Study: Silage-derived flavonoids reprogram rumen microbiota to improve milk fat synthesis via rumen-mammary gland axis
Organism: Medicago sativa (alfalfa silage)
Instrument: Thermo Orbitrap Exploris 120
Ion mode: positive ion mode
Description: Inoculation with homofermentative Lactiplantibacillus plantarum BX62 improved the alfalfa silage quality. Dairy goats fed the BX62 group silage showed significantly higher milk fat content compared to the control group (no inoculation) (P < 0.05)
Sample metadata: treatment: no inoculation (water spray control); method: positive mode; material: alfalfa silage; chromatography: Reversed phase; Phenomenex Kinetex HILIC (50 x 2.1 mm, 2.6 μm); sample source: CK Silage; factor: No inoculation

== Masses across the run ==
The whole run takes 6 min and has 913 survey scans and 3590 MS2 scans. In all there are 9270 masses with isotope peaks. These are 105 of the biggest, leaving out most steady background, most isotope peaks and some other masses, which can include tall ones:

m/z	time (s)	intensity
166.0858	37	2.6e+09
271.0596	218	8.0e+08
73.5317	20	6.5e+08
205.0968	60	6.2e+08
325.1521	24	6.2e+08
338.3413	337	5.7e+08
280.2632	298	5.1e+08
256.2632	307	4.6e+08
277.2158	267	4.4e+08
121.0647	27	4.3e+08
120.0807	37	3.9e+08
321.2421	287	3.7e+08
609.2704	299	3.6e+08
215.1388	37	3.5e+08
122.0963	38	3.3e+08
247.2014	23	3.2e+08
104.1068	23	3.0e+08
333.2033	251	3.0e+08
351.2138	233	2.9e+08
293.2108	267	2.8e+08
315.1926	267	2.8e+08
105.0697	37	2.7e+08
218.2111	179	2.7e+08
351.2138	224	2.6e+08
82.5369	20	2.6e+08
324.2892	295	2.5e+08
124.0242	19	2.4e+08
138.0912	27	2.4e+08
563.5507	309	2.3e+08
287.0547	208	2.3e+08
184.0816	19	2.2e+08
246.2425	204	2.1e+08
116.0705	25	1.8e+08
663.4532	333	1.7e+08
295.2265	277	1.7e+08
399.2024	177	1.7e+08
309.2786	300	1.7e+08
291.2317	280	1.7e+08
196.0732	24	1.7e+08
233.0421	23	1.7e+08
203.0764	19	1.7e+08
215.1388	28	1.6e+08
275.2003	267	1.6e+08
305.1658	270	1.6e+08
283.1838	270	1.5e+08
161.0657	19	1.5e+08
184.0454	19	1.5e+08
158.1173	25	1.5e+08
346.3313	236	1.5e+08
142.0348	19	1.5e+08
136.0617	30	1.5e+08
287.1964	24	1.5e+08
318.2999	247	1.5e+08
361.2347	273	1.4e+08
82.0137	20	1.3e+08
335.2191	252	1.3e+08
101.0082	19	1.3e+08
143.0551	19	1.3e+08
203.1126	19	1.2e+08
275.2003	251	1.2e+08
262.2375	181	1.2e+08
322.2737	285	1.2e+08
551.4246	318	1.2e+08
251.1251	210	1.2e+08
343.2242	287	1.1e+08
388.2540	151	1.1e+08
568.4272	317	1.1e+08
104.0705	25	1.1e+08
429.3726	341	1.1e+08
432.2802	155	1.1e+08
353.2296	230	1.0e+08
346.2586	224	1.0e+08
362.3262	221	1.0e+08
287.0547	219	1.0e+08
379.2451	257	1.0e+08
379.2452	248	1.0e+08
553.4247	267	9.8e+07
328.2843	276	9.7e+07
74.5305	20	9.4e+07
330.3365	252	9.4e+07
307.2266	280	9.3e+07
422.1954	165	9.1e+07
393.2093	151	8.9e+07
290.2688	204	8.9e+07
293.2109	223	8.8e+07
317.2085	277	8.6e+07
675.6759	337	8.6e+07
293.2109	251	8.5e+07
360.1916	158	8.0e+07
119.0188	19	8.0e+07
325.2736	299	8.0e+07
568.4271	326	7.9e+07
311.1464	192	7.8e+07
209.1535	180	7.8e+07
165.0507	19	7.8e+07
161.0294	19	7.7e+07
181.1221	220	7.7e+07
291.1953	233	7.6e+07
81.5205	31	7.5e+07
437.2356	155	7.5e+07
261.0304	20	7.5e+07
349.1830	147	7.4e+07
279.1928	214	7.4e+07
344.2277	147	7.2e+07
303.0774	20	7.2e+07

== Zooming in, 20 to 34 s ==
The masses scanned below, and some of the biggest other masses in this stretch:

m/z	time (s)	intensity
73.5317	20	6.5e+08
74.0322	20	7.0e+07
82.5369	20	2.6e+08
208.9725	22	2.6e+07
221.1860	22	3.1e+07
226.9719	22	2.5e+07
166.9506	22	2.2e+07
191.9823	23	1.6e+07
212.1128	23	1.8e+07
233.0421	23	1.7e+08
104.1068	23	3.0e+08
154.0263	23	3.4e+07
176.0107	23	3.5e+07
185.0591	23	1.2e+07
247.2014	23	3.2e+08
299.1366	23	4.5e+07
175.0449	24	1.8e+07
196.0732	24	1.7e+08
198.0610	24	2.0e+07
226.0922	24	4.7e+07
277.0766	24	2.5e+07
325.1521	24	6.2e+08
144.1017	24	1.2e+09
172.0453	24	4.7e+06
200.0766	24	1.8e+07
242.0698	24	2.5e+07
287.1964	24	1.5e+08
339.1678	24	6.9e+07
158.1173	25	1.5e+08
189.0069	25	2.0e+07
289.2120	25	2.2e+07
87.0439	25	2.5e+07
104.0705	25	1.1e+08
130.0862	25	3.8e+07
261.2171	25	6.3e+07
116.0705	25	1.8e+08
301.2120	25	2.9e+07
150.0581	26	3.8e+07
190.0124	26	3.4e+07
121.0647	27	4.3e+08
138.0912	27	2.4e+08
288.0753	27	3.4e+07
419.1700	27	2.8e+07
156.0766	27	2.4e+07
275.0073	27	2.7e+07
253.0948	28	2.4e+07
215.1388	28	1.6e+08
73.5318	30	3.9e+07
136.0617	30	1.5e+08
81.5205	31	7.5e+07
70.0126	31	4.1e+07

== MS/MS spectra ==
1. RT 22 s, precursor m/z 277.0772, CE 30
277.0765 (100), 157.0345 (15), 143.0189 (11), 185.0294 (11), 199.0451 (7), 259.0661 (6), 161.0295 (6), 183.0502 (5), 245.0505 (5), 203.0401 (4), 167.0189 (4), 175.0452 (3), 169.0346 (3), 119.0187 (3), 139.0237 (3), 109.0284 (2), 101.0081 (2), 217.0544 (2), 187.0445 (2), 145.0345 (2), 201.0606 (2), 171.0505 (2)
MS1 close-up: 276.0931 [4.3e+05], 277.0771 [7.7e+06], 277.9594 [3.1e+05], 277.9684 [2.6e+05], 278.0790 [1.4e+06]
Losses from the precursor: H2O to 259.0661, CH4O to 245.0505, C5H8O4 to 145.0345.

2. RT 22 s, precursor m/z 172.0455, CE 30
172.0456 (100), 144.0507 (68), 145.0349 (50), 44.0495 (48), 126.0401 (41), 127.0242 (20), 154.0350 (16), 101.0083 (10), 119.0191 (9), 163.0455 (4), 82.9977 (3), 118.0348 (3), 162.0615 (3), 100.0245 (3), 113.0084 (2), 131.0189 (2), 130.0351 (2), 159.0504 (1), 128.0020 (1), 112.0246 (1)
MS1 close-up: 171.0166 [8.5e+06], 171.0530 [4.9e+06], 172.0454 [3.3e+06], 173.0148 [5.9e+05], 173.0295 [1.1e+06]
Probably not a sample metabolite as such: magnesium adduct ion, MgC5H10NO4+. Confidence 0.74.

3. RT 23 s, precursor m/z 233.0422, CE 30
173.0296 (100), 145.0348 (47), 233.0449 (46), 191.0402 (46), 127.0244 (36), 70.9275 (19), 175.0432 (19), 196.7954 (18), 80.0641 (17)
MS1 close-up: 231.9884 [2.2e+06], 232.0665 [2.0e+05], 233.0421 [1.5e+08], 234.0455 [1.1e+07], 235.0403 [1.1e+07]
Ion formula C7H14KO6+; adduct and structure open. This ion alone may not settle the call. Some main peaks are unassigned, so the spectrum may be mixed.

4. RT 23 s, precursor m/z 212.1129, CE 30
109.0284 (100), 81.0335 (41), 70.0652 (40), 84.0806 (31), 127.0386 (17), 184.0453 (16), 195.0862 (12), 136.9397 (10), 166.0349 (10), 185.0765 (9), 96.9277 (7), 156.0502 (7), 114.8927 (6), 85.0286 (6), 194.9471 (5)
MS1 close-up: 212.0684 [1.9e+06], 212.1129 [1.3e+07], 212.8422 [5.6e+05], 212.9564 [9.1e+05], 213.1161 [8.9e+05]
Ion formula C7H18NO6+; adduct and structure open. Confidence 1.00. Class: Organooxygen compounds.
Peaks:
- 81.0335: C5H5O+
- 85.0286: C4H5O2+
- 109.0284: C6H5O2+
- 127.0386: C6H7O3+
- 156.0502: C3H10NO6+ loss of C4H8
- 195.0862: C7H15O6+ loss of NH3

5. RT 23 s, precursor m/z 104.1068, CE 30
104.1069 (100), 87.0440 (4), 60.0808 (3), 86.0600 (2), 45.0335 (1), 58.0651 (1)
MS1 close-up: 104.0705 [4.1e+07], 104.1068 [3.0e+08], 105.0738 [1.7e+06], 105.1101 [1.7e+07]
Ion formula C5H14NO+; adduct and structure open. A better scan would help confirm this.

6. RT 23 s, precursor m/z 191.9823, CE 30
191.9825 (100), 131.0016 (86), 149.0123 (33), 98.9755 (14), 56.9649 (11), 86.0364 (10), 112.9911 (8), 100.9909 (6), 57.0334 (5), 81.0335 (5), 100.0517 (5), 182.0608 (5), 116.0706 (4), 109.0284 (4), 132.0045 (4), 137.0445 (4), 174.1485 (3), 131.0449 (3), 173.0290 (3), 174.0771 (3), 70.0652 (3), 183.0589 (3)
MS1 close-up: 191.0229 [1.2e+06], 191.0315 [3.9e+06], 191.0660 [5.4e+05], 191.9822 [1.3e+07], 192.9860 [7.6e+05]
Not annotated.

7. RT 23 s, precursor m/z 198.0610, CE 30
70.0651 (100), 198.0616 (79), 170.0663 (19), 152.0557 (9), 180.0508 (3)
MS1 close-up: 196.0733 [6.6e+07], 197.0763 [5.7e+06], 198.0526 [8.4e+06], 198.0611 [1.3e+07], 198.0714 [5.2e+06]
Ranked ion formulas (unconfirmed): C5H12NO7+, score 0.88. Top candidate: [M+H]+ of C5H11NO7. Under C5H12NO7+: assigned ions: 170.0663 C4H12NO6+, 152.0557 C4H10NO5+. The spectrum may be mixed.

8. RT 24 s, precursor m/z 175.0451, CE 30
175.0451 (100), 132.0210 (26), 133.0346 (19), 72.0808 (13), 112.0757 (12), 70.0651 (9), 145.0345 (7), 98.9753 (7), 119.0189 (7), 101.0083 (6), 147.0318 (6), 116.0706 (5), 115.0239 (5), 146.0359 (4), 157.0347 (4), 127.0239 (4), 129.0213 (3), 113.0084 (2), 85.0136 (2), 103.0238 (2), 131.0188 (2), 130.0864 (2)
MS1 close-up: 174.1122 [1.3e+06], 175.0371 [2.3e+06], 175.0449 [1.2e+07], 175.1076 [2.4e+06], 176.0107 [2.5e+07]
Losses from the precursor: H2O to 157.0347, CH2O to 145.0345, C2H2O to 133.0346, C2H4O2 to 115.0239.

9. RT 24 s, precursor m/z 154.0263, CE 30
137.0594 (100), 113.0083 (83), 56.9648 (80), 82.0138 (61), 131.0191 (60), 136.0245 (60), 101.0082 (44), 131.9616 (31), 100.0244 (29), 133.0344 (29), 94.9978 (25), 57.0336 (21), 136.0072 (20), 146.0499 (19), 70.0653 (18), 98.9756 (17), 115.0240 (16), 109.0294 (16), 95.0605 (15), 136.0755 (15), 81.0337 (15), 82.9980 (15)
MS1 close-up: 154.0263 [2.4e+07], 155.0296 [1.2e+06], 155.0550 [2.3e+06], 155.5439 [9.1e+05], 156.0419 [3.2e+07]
Fragments with one fitting formula: 81.0337 C5H5O+, 70.0653 C4H8N+, 57.0336 C3H5O+. Commonly read as 70.0653 (proline immonium), though other structures fit.

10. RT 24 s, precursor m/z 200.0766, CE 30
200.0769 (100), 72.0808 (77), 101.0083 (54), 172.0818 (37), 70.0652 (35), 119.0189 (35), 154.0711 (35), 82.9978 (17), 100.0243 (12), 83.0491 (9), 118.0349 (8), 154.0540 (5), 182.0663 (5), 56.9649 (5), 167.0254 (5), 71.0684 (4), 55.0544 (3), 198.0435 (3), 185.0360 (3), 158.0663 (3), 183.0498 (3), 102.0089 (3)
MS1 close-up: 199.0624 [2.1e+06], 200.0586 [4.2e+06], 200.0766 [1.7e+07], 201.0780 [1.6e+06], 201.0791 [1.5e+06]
Losses from the precursor: CO to 172.0818, CH2O2 to 154.0711.

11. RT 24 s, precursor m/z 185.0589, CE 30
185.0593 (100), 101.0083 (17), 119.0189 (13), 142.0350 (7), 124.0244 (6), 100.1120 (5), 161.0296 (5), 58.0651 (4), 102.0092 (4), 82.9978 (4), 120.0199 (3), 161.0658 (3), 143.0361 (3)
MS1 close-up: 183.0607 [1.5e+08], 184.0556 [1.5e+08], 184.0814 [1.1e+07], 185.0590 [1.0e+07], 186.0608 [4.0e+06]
Fragments with one fitting formula: 58.0651 C3H8N+.

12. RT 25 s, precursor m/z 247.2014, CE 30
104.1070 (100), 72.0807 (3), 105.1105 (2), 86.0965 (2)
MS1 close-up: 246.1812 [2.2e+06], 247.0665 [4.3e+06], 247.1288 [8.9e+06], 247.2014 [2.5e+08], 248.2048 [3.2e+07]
Best ion formula, uncertain: C12H27N2O3+. Confidence 0.68.
Peaks:
- 104.1070: C5H14NO+

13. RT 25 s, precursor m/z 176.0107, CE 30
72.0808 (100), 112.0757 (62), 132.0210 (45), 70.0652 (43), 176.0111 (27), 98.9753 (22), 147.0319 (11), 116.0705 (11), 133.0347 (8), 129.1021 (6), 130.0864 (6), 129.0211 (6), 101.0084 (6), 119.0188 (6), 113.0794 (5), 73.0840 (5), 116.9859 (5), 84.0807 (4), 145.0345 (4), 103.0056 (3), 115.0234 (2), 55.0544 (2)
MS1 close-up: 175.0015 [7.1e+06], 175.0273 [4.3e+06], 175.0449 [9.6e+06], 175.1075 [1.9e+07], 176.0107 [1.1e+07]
Best ion formula, uncertain: C7H7KNO2+. This ion alone may not settle the call. Some main peaks are unassigned, so the spectrum may be mixed.

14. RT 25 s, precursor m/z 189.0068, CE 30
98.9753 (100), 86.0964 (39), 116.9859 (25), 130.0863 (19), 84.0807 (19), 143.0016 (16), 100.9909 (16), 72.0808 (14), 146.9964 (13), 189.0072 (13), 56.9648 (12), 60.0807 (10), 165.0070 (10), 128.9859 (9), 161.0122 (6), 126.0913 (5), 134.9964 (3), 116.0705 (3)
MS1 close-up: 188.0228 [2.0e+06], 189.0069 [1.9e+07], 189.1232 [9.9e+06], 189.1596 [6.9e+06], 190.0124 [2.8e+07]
Unassigned. The spectrum may be mixed.

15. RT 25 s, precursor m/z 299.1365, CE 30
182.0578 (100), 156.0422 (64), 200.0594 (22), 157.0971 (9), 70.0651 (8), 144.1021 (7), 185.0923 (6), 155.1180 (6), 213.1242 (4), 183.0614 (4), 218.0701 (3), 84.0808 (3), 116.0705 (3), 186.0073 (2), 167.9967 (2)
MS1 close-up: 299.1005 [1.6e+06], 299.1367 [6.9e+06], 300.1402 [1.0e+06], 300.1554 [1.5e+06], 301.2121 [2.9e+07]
Fragments with one fitting formula: 157.0971 C7H13N2O2+, 155.1180 C8H15N2O+, 144.1021 C7H14NO2+, 70.0651 C4H8N+. Ranked ion formulas (unconfirmed): C10H24N2O6P+, score 0.39.

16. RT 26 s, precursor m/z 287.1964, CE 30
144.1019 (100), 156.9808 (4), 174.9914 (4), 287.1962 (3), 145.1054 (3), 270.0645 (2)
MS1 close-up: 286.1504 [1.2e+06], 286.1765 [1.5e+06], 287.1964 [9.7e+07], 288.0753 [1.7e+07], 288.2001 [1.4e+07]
Ion formula C14H27N2O4+; adduct and structure open. Confidence 0.98.
Peaks:
- 144.1019: C7H14NO2+
- 287.1962: precursor

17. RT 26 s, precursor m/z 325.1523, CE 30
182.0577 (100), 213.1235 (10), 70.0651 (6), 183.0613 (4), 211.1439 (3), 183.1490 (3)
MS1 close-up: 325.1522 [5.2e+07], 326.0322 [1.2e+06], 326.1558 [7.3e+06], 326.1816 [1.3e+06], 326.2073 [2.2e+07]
Ion formula C14H26KN2O4+; adduct and structure open. This ion alone may not settle the call. Confidence 0.97.
Peaks:
- 70.0651: C4H8N+
- 182.0577: C7H13KNO2+
- 213.1235: C10H17N2O3+

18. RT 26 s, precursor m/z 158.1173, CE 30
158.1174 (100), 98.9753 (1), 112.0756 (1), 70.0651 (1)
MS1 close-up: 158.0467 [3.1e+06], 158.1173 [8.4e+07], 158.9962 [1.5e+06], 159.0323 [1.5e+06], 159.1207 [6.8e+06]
Ion formula C8H16NO2+; adduct and structure open. Confidence 0.90.
Structure candidates for C8H15NO2 [M+H]+, most likely first:
- 2-ethoxy-2,3,3a,4,5,6-hexahydropyrrolo[1,2-b][1,2]oxazole, CCOC1CC2CCCN2O1 (0.07)
- 1-(2-ethoxypyrrolidin-1-yl)ethanone, CCOC1CCCN1C(C)=O (0.05)
- 7-ethoxy-1-azabicyclo[3.2.0]heptan-7-ol, CCOC1(O)CC2CCCN21 (0.03)
- none of these (0.85)
Peaks:
- 70.0651: C4H8N+ loss of C4H8O2
- 112.0756: C6H10NO+ loss of C2H6O
- 158.1174: precursor

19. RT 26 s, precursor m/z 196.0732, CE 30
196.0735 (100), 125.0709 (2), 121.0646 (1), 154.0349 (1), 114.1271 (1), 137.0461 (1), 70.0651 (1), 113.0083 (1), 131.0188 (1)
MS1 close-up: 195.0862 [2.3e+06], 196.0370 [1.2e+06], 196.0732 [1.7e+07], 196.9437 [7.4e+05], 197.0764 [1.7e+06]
Best ion formula, uncertain: C8H15KNO2+. This ion alone may not settle the call.

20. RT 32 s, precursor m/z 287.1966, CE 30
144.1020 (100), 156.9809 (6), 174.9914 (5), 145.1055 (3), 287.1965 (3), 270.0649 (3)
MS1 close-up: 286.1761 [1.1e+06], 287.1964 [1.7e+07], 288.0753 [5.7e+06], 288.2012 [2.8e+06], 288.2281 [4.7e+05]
Ion formula C14H27N2O4+; adduct and structure open. Confidence 0.98. Class: Carboxylic acids and derivatives.
Peaks:
- 144.1020: C7H14NO2+
- 287.1965: precursor

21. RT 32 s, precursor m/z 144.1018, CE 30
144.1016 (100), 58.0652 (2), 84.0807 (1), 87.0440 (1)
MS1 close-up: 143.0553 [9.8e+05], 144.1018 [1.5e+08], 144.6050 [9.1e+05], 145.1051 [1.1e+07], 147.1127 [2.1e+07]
Ion formula C7H14NO2+; adduct and structure open. Confidence 0.99.
Peaks:
- 58.0652: C3H8N+ loss of C4H6O2
- 84.0807: C5H10N+ loss of C2H4O2
- 87.0440: C4H7O2+ loss of C3H7N
- 144.1016: precursor

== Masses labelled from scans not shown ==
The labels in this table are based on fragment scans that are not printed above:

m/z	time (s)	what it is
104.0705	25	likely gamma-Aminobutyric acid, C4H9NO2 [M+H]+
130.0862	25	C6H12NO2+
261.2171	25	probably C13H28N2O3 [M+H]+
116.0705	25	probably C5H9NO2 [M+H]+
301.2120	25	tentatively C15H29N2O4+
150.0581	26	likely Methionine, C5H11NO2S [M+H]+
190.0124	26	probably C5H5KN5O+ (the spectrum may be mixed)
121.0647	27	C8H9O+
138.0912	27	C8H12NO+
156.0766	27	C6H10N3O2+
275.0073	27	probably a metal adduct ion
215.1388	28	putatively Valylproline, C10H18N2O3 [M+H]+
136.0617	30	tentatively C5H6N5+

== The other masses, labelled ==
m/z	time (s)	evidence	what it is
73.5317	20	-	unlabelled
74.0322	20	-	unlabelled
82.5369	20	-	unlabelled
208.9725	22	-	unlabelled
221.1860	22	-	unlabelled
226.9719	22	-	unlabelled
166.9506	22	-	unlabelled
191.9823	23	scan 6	unlabelled
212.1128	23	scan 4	C7H18NO6+
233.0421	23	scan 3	probably C7H14KO6+ (the spectrum may be mixed)
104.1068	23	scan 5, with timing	C5H14NO+, probably an in-source fragment of the molecule that gives 247.2014 (tentatively C12H27N2O3+)
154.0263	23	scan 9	unlabelled
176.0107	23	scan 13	tentatively C7H7KNO2+ (the spectrum may be mixed)
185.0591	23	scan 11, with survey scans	probably an isotope peak of 182.0574
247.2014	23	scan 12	tentatively C12H27N2O3+
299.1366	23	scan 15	unlabelled
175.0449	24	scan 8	unlabelled
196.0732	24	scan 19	tentatively C8H15KNO2+
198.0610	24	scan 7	unlabelled
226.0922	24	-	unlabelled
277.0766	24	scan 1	unlabelled
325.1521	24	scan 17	probably C14H26KN2O4+
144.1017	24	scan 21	C7H14NO2+
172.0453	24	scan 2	probably a magnesium adduct ion
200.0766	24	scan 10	unlabelled
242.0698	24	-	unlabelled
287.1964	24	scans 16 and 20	C14H27N2O4+
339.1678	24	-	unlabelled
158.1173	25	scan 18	C8H16NO2+
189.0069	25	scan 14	unlabelled
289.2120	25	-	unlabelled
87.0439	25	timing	probably [M+H-NH3]+ of the molecule that gives 104.0705 (likely gamma-Aminobutyric acid)
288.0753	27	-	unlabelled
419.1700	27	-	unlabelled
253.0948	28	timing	probably [M+K]+ of the molecule that gives 215.1388 (putatively Valylproline)
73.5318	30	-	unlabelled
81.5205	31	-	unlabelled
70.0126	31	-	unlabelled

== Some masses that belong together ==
- At 25 s, 2 masses probably come from one molecule, likely gamma-Aminobutyric acid (C4H9NO2): 104.0705 [M+H]+ and 87.0439 [M+H-NH3]+.
- At 28 s, 2 masses probably come from one molecule, putatively Valylproline (C10H18N2O3): 215.1388 [M+H]+ and 253.0948 [M+K]+.